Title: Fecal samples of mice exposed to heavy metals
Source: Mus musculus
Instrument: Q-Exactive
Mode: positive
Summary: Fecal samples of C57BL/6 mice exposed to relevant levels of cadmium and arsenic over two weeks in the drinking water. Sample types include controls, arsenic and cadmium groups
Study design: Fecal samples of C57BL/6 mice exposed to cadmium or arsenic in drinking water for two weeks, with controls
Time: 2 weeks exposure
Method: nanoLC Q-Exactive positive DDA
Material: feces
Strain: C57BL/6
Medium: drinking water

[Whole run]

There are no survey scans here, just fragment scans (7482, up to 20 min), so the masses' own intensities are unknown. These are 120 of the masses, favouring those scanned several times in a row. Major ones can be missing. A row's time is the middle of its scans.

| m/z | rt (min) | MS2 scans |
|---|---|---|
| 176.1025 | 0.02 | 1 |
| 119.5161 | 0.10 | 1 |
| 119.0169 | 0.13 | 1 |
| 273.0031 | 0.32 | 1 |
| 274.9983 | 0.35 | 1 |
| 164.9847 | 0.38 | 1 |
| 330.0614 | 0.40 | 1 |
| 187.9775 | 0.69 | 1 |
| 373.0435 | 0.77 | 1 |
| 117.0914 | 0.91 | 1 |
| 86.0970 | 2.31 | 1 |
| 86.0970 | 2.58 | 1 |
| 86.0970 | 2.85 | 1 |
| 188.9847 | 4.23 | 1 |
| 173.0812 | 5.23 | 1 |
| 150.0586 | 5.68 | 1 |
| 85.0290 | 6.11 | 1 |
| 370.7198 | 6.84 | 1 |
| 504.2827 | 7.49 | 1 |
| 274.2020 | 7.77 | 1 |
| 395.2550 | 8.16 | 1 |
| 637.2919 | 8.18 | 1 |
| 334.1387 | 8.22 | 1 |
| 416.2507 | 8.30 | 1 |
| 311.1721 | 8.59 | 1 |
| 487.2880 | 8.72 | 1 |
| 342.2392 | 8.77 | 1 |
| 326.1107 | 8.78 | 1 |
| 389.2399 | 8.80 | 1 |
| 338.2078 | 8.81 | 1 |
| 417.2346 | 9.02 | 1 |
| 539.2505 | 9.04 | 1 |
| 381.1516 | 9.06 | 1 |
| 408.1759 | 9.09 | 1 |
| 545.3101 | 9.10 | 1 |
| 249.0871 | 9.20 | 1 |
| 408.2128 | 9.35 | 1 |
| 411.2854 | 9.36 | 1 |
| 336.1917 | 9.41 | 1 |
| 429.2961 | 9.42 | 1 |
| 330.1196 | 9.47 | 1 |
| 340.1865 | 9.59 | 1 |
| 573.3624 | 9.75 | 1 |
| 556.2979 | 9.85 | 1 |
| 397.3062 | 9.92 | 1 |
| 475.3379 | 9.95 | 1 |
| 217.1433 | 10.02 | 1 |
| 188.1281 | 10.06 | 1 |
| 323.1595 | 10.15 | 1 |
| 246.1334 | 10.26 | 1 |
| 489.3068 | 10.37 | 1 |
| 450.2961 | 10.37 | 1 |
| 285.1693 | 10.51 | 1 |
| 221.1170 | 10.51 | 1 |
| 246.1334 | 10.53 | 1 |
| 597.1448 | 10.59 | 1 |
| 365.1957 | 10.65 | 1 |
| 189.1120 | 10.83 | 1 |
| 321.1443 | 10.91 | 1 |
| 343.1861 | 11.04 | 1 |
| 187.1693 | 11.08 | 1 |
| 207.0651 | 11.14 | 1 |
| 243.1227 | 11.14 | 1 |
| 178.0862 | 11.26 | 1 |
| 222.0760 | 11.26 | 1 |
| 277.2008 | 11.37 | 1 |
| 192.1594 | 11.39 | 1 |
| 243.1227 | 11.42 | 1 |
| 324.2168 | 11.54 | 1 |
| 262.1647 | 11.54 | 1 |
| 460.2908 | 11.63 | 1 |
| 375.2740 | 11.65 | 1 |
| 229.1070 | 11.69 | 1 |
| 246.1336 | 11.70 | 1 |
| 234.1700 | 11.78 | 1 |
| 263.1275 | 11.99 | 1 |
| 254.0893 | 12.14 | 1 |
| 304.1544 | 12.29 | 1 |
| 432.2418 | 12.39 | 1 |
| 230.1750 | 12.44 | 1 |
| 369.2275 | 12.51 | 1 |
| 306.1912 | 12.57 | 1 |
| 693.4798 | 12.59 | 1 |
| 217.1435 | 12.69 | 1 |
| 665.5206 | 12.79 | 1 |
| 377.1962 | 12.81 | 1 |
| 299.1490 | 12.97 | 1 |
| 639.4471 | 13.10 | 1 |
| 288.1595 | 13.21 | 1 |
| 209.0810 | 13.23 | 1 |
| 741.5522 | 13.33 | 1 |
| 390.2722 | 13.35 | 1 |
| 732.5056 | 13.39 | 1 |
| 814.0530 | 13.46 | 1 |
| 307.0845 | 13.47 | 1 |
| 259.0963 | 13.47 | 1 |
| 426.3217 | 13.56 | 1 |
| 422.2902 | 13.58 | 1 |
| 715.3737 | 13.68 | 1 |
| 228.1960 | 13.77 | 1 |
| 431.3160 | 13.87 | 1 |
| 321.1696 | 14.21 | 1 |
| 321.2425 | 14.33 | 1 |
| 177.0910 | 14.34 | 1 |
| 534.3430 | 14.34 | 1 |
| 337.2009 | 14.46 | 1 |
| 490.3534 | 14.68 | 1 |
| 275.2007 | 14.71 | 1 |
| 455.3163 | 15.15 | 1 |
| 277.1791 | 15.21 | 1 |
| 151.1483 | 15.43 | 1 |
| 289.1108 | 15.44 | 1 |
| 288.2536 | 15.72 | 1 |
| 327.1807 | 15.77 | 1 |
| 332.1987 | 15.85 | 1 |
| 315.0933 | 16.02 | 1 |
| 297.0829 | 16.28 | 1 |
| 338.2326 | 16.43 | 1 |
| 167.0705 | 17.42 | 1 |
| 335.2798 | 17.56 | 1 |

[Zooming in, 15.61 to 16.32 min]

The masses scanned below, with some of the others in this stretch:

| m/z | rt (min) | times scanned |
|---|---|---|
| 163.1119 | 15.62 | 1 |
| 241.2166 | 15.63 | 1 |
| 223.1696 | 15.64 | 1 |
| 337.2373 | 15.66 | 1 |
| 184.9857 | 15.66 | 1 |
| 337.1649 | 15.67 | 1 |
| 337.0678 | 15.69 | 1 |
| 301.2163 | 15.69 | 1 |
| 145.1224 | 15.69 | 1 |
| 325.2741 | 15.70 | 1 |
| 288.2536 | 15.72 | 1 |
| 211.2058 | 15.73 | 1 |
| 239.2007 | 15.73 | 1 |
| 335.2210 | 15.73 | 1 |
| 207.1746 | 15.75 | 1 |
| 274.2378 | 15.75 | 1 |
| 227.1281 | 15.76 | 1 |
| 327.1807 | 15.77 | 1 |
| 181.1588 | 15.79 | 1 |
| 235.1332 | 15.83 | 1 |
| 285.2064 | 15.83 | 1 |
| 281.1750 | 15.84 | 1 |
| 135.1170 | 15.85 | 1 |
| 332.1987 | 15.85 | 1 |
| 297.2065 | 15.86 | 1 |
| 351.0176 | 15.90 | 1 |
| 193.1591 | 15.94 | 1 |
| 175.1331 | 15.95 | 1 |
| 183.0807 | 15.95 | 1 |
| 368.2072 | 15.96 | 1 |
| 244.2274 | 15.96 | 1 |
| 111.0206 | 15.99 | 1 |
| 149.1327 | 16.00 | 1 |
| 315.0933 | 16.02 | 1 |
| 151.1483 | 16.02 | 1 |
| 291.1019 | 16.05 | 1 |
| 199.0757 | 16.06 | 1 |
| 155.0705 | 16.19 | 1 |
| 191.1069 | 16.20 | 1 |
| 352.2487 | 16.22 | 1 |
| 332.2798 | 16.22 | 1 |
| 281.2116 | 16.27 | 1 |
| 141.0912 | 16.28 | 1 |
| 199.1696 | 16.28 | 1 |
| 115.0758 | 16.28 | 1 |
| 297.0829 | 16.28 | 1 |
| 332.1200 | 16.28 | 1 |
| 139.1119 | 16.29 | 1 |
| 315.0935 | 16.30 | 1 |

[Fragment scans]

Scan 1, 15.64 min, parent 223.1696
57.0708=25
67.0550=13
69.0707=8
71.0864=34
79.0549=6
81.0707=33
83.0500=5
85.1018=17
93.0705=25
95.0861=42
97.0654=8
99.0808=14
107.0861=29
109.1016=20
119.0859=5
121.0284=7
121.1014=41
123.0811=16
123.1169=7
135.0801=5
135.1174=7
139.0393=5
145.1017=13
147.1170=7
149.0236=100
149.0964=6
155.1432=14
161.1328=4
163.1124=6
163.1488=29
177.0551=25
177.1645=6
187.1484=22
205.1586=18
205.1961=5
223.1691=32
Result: The ion is C14H23O2+.
Peak assignments: 57.0708 C4H9+; 67.0550 C5H7+; 69.0707 C5H9+; 71.0864 C5H11+; 79.0549 C6H7+; 81.0707 C6H9+; 83.0500 C5H7O+; 85.1018 C6H13+; 93.0705 C7H9+; 95.0861 C7H11+; 97.0654 C6H9O+; 99.0808 C6H11O+; 107.0861 C8H11+; 109.1016 C8H13+; 119.0859 C9H11+; 121.1014 C9H13+; 123.0811 C8H11O+; 123.1169 C9H15+; 135.0801 C9H11O+; 135.1174 C10H15+; 145.1017 C11H13+; 147.1170 C11H15+; 149.0964 C10H13O+; 155.1432 C10H19O+; 161.1328 C12H17+; 163.1124 C11H15O+; 163.1488 C12H19+; 177.1645 C13H21+; 187.1484 C14H19+; 205.1586 C14H21O+; 223.1691 precursor

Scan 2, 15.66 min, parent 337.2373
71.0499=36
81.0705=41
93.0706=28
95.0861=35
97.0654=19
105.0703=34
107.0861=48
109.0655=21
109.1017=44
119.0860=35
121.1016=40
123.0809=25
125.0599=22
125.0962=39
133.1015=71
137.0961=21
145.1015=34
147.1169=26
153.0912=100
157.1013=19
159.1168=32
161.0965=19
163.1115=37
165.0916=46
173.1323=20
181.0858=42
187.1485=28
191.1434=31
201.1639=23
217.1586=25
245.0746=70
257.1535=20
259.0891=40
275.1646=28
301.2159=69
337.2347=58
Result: Losses from the precursor: 2 H2O to 301.2159. By mass alone: 159.1168 C12H15+, 147.1169 C11H15+, 145.1015 C11H13+, 133.1015 C10H13+, 121.1016 C9H13+, 119.0860 C9H11+, 109.1017 C8H13+, 109.0655 C7H9O+, 107.0861 C8H11+, 105.0703 C8H9+, 97.0654 C6H9O+, 95.0861 C7H11+, 93.0706 C7H9+, 81.0705 C6H9+, 71.0499 C4H7O+. No confident formula. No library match.

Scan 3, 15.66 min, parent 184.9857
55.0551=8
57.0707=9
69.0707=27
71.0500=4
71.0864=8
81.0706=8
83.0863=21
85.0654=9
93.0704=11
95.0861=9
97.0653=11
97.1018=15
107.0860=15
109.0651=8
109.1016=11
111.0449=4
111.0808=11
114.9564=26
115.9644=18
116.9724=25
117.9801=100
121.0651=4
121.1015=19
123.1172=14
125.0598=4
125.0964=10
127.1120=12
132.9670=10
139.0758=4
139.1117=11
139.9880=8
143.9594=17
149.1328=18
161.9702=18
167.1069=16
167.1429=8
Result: No confident formula. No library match.

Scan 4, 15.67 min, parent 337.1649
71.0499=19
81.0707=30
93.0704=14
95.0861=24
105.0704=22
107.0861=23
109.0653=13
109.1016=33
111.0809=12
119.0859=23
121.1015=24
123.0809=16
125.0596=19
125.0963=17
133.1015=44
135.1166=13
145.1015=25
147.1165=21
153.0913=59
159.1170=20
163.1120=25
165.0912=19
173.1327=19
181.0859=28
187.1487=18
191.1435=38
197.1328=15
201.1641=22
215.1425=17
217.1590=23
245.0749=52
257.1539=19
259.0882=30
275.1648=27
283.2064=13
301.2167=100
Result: Ion formula probably C18H25O6+. This scan alone may not settle the call.
Peak assignments: 71.0499 C4H7O+; 81.0707 C6H9+; 93.0704 C7H9+; 95.0861 C7H11+; 105.0704 C8H9+; 107.0861 C8H11+; 109.0653 C7H9O+; 109.1016 C8H13+; 111.0809 C7H11O+; 119.0859 C9H11+; 121.1015 C9H13+; 123.0809 C8H11O+; 125.0596 C7H9O2+; 125.0963 C8H13O+; 133.1015 C10H13+; 135.1166 C10H15+; 145.1015 C11H13+; 147.1165 C11H15+; 153.0913 C9H13O2+; 159.1170 C12H15+; 163.1120 C11H15O+; 165.0912 C10H13O2+; 173.1327 C13H17+; 181.0859 C10H13O3+; 187.1487 C14H19+; 191.1435 C13H19O+; 197.1328 C15H17+; 201.1641 C15H21+; 217.1590 C15H21O+; 257.1539 C17H21O2+; 275.1648 C17H23O3+

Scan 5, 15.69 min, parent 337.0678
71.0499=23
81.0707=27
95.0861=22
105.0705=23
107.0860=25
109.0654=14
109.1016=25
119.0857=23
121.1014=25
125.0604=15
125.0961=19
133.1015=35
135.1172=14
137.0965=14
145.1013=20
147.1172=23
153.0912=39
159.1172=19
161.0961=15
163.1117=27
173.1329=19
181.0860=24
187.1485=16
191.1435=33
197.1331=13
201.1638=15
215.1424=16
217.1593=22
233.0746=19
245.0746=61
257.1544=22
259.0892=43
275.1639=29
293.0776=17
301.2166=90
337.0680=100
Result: Losses from the precursor: CO2 to 293.0776. By mass alone: 135.1172 C10H15+, 133.1015 C10H13+, 125.0604 C7H9O2+, 121.1014 C9H13+, 119.0857 C9H11+, 109.1016 C8H13+, 109.0654 C7H9O+, 107.0860 C8H11+, 105.0705 C8H9+, 95.0861 C7H11+, 81.0707 C6H9+, 71.0499 C4H7O+. No confident formula. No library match.

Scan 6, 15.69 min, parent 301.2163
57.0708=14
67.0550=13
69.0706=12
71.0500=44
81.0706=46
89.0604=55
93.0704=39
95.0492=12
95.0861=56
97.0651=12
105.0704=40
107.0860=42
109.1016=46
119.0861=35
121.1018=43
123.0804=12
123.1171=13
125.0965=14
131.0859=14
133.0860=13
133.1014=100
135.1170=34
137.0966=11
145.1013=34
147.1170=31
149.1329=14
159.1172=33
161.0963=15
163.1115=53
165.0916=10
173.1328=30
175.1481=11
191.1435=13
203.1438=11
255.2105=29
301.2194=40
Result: The ion is C20H29O2+.
Peak assignments: 57.0708 C4H9+; 67.0550 C5H7+; 69.0706 C5H9+; 71.0500 C4H7O+; 81.0706 C6H9+; 93.0704 C7H9+; 95.0492 C6H7O+; 95.0861 C7H11+; 97.0651 C6H9O+; 105.0704 C8H9+; 107.0860 C8H11+; 109.1016 C8H13+; 119.0861 C9H11+; 121.1018 C9H13+; 123.0804 C8H11O+; 123.1171 C9H15+; 125.0965 C8H13O+; 131.0859 C10H11+; 133.1014 C10H13+; 135.1170 C10H15+; 137.0966 C9H13O+; 145.1013 C11H13+; 147.1170 C11H15+; 149.1329 C11H17+; 159.1172 C12H15+; 161.0963 C11H13O+; 163.1115 C11H15O+; 165.0916 C10H13O2+; 173.1328 C13H17+; 175.1481 C13H19+; 191.1435 C13H19O+; 203.1438 C14H19O+; 255.2105 C19H27+; 301.2194 precursor

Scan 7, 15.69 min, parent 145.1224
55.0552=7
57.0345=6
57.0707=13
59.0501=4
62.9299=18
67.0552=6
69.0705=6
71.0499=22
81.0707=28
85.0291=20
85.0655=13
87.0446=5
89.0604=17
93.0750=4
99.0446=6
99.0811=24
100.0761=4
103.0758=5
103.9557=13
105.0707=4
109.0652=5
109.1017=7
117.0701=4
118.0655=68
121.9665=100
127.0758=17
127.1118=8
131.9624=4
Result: C8H17O2+; most likely C8H16O2 as [M+H]+. No structure assigned. Much of the strong signal is not assigned to this ion.

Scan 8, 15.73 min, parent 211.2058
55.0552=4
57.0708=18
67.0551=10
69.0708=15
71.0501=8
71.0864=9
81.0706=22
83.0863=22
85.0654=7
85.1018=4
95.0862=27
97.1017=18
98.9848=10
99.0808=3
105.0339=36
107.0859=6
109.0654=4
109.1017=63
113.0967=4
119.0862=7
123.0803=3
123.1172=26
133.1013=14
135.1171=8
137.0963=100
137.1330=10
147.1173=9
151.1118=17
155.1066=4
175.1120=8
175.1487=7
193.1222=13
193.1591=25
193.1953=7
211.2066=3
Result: C14H27O+; most likely C14H26O as [M+H]+. No structure assigned.
Peak assignments: 57.0708 C4H9+; 67.0551 C5H7+; 69.0708 C5H9+; 71.0501 C4H7O+; 71.0864 C5H11+; 81.0706 C6H9+; 83.0863 C6H11+; 85.0654 C5H9O+; 95.0862 C7H11+; 97.1017 C7H13+; 107.0859 C8H11+; 109.1017 C8H13+; 123.1172 C9H15+; 137.1330 C10H17+; 193.1953 C14H25+; 211.2066 precursor

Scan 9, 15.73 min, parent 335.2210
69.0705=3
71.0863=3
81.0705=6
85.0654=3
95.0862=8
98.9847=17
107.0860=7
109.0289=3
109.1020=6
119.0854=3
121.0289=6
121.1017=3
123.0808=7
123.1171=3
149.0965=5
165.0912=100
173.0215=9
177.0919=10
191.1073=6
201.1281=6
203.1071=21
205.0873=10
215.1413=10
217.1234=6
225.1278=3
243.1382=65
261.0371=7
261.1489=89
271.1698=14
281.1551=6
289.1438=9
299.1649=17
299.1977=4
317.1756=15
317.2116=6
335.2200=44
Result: Ion formula probably C20H31O4+. This scan alone may not settle the call.
Peak assignments: 81.0705 C6H9+; 95.0862 C7H11+; 107.0860 C8H11+; 109.1020 C8H13+; 121.0289 C7H5O2+; 123.0808 C8H11O+; 149.0965 C10H13O+; 165.0912 C10H13O2+; 177.0919 C11H13O2+; 191.1073 C12H15O2+; 201.1281 C14H17O+; 203.1071 C13H15O2+; 205.0873 C12H13O3+; 217.1234 C14H17O2+; 261.1489 C16H21O3+; 271.1698 C18H23O2+; 317.2116 C20H29O3+; 335.2200 precursor

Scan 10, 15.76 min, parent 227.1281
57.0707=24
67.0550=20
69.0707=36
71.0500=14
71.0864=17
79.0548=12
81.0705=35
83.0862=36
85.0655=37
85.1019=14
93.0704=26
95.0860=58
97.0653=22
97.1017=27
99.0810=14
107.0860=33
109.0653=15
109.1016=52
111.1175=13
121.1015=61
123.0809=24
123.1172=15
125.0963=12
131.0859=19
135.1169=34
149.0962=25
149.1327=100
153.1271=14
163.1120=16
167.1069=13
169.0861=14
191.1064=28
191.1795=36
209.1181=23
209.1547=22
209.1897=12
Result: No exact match. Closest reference: Dodecanedioic acid, O=C(O)CCCCCCCCCCC(=O)O ([M+H-H2O]+ 213.1485), shifted by +13.9793 (+O -H2). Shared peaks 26, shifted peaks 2. That gives C12H19O4+. The scaffold is a hypothesis.
Peak assignments: 57.0707 C4H9+; 67.0550 C5H7+; 69.0707 C5H9+; 71.0500 C4H7O+; 71.0864 C5H11+; 79.0548 C6H7+; 81.0705 C6H9+; 83.0862 C6H11+; 85.0655 C5H9O+; 85.1019 C6H13+; 93.0704 C7H9+; 95.0860 C7H11+; 97.0653 C6H9O+; 97.1017 C7H13+; 99.0810 C6H11O+; 107.0860 C8H11+; 109.0653 C7H9O+; 109.1016 C8H13+; 121.1015 C9H13+; 123.0809 C8H11O+; 123.1172 C9H15+; 125.0963 C8H13O+; 131.0859 C10H11+; 135.1169 C10H15+; 149.0962 C10H13O+; 149.1327 C11H17+; 163.1120 C11H15O+

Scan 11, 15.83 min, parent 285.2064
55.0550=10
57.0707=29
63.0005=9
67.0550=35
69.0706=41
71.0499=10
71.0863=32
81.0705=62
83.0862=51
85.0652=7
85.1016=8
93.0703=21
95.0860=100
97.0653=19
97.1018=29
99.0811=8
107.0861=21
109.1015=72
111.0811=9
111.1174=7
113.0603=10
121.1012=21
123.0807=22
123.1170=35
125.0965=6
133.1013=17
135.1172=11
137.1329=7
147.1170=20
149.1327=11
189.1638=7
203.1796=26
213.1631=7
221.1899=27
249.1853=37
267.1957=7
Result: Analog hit: Nephrosteranic acid | CCCCCCCCCCCC1OC(=O)C(C)C1C(=O)O | [M+H]+ | delta -14.0157 | -CH2. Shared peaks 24, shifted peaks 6. Likely C16H28O4, observed as [M+H]+. Probably one CH2 fewer (demethylated form or lower homolog); the site is not known. The link is tentative.
Peak assignments: 55.0550 C4H7+; 57.0707 C4H9+; 67.0550 C5H7+; 69.0706 C5H9+; 71.0863 C5H11+; 81.0705 C6H9+; 83.0862 C6H11+; 93.0703 C7H9+; 95.0860 C7H11+; 97.0653 C6H9O+; 97.1018 C7H13+; 107.0861 C8H11+; 109.1015 C8H13+; 111.0811 C7H11O+; 121.1012 C9H13+; 123.0807 C8H11O+; 123.1170 C9H15+; 133.1013 C10H13+; 135.1172 C10H15+; 137.1329 C10H17+; 147.1170 C11H15+; 149.1327 C11H17+; 189.1638 C14H21+; 203.1796 C15H23+; 221.1899 C15H25O+; 249.1853 C16H25O2+; 267.1957 C16H27O3+

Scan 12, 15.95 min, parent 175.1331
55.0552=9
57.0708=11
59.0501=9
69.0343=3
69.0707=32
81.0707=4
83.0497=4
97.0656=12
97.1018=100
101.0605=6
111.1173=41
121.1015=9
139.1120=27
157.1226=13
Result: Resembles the [M+H]+ spectrum of Allyl hexanoate (C=CCOC(=O)CCCCC, m/z 157.1223); the precursor differs by +H2O. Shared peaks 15, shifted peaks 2. Ion formula C9H19O3+. The scaffold is a hypothesis.
Peak assignments: 55.0552 C4H7+; 57.0708 C4H9+; 59.0501 C3H7O+; 69.0343 C4H5O+; 69.0707 C5H9+; 81.0707 C6H9+; 83.0497 C5H7O+; 97.0656 C6H9O+; 97.1018 C7H13+; 101.0605 C5H9O2+; 111.1173 C8H15+; 121.1015 C9H13+; 139.1120 C9H15O+; 157.1226 C9H17O2+

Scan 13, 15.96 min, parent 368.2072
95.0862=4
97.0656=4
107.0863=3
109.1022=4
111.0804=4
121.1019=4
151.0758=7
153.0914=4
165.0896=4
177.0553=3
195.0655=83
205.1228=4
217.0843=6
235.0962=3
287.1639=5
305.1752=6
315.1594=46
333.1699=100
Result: C19H30NO6+; most likely C19H26O6 as [M+NH4]+. No structure assigned.
Peak assignments: 95.0862 C7H11+; 121.1019 C9H13+; 151.0758 C9H11O2+; 195.0655 C10H11O4+; 205.1228 C13H17O2+; 287.1639 C18H23O3+; 305.1752 C18H25O4+; 315.1594 C19H23O4+; 333.1699 C19H25O5+

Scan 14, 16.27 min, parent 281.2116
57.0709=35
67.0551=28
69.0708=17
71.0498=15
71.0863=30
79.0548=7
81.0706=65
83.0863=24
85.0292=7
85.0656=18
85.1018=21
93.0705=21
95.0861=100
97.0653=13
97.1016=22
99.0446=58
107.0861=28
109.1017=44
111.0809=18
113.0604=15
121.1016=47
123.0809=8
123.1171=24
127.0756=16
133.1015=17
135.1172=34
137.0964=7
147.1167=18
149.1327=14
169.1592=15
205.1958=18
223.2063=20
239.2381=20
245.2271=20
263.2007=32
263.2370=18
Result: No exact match. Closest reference: FA 16:1 ([M+H-H2O]+ 237.2213), shifted by +43.9898 (+CO2). (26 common, 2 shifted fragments) Ion formula C17H29O3+. The formula is firmer than the structure.
Peak assignments: 57.0709 C4H9+; 67.0551 C5H7+; 69.0708 C5H9+; 71.0498 C4H7O+; 71.0863 C5H11+; 79.0548 C6H7+; 81.0706 C6H9+; 83.0863 C6H11+; 85.0656 C5H9O+; 85.1018 C6H13+; 93.0705 C7H9+; 95.0861 C7H11+; 97.0653 C6H9O+; 97.1016 C7H13+; 99.0446 C5H7O2+; 107.0861 C8H11+; 109.1017 C8H13+; 111.0809 C7H11O+; 113.0604 C6H9O2+; 121.1016 C9H13+; 123.0809 C8H11O+; 123.1171 C9H15+; 127.0756 C7H11O2+; 133.1015 C10H13+; 135.1172 C10H15+; 149.1327 C11H17+; 263.2007 C17H27O2+

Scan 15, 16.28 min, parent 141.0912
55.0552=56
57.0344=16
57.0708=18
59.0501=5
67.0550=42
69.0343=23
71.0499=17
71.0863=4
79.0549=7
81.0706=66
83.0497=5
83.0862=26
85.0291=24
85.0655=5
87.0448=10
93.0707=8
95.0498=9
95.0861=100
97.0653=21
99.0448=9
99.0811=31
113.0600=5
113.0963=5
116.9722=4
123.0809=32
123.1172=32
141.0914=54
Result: The ion is C8H13O2+.
Peak assignments: 55.0552 C4H7+; 57.0344 C3H5O+; 57.0708 C4H9+; 59.0501 C3H7O+; 67.0550 C5H7+; 69.0343 C4H5O+; 71.0499 C4H7O+; 71.0863 C5H11+; 79.0549 C6H7+; 81.0706 C6H9+; 83.0497 C5H7O+; 83.0862 C6H11+; 85.0291 C4H5O2+; 85.0655 C5H9O+; 87.0448 C4H7O2+; 93.0707 C7H9+; 95.0498 C6H7O+; 95.0861 C7H11+; 97.0653 C6H9O+; 99.0448 C5H7O2+; 99.0811 C6H11O+; 113.0600 C6H9O2+; 113.0963 C7H13O+; 123.0809 C8H11O+; 141.0914 precursor

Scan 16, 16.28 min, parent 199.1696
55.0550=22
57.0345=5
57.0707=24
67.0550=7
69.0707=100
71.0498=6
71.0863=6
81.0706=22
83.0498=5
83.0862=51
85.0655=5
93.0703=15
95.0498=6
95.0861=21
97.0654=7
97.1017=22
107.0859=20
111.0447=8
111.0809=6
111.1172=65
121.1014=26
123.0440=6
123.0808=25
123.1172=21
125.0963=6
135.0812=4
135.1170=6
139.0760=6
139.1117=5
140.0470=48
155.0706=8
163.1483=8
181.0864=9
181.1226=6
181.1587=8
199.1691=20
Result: The ion is C12H23O2+.
Peak assignments: 55.0550 C4H7+; 57.0345 C3H5O+; 57.0707 C4H9+; 67.0550 C5H7+; 69.0707 C5H9+; 71.0498 C4H7O+; 71.0863 C5H11+; 81.0706 C6H9+; 83.0498 C5H7O+; 83.0862 C6H11+; 85.0655 C5H9O+; 93.0703 C7H9+; 95.0498 C6H7O+; 95.0861 C7H11+; 97.0654 C6H9O+; 97.1017 C7H13+; 107.0859 C8H11+; 111.0809 C7H11O+; 111.1172 C8H15+; 121.1014 C9H13+; 123.1172 C9H15+; 125.0963 C8H13O+; 135.1170 C10H15+; 139.1117 C9H15O+; 163.1483 C12H19+; 181.1587 C12H21O+; 199.1691 precursor

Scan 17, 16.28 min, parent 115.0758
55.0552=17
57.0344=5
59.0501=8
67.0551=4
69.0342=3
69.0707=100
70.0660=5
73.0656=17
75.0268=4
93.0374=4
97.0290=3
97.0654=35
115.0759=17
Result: C6H11O2+; most likely C6H10O2 as [M+H]+. No structure assigned.
Peak assignments: 55.0552 C4H7+; 57.0344 C3H5O+; 59.0501 C3H7O+; 69.0707 C5H9+; 73.0656 C4H9O+; 97.0654 C6H9O+; 115.0759 precursor

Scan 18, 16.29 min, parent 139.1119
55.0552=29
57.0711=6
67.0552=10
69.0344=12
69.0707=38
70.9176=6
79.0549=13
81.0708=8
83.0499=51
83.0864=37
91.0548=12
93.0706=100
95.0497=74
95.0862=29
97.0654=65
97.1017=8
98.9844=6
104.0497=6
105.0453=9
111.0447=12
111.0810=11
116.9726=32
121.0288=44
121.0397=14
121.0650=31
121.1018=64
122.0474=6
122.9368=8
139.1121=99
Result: The ion is C9H15O+.
Peak assignments: 55.0552 C4H7+; 57.0711 C4H9+; 67.0552 C5H7+; 69.0344 C4H5O+; 69.0707 C5H9+; 79.0549 C6H7+; 81.0708 C6H9+; 83.0499 C5H7O+; 83.0864 C6H11+; 91.0548 C7H7+; 93.0706 C7H9+; 95.0497 C6H7O+; 95.0862 C7H11+; 97.0654 C6H9O+; 97.1017 C7H13+; 111.0810 C7H11O+; 121.1018 C9H13+; 139.1121 precursor

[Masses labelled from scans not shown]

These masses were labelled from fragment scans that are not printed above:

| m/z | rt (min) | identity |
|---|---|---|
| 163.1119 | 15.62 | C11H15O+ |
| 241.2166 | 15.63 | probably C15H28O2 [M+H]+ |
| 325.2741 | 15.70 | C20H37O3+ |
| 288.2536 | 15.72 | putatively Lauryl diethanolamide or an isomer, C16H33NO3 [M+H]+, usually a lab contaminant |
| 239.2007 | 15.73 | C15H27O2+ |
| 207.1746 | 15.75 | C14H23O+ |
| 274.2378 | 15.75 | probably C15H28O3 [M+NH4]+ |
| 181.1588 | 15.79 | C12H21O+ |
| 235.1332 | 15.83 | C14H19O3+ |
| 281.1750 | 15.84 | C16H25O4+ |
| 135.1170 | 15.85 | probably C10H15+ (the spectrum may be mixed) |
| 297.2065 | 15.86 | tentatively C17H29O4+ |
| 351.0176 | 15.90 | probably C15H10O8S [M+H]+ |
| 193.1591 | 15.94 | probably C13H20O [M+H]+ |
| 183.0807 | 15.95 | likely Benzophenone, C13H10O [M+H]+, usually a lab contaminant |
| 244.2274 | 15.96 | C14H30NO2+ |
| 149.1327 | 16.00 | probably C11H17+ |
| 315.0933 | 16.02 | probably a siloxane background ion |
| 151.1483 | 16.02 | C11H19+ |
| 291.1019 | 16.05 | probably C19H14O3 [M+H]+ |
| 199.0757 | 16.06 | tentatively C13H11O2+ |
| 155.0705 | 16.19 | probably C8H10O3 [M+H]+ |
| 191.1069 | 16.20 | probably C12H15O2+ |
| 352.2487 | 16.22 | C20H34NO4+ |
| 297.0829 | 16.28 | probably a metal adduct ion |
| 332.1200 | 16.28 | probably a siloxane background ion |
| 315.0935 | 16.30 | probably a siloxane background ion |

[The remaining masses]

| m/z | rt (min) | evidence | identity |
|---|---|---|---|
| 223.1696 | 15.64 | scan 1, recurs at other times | C14H23O2+ (perhaps background, or a peak's tail) |
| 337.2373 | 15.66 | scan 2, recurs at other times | unknown (perhaps background, or a peak's tail) |
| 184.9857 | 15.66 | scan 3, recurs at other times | unknown (perhaps background, or a peak's tail) |
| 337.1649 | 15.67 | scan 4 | tentatively C18H25O6+ |
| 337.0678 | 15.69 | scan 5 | unknown |
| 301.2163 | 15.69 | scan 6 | C20H29O2+ |
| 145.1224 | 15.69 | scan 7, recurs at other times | probably C8H16O2 [M+H]+ (the spectrum may be mixed) (perhaps background, or a peak's tail) |
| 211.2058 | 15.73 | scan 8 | probably C14H26O [M+H]+ |
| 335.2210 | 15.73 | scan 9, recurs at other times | tentatively C20H31O4+ (perhaps background, or a peak's tail) |
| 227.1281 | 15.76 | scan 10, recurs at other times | C12H19O4+ (perhaps background, or a peak's tail) |
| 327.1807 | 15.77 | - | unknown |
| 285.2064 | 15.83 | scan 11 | probably C16H28O4 [M+H]+ |
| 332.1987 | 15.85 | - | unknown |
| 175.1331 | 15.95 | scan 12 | C9H19O3+ |
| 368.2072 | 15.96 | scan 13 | probably C19H26O6 [M+NH4]+ |
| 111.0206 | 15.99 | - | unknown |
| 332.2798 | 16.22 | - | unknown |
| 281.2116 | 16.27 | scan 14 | C17H29O3+ |
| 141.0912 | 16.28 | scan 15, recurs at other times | C8H13O2+ (perhaps background, or a peak's tail) |
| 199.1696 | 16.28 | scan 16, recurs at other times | C12H23O2+ (perhaps background, or a peak's tail) |
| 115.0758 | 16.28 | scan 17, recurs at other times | probably C6H10O2 [M+H]+ (perhaps background, or a peak's tail) |
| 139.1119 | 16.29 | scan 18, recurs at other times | C9H15O+ (perhaps background, or a peak's tail) |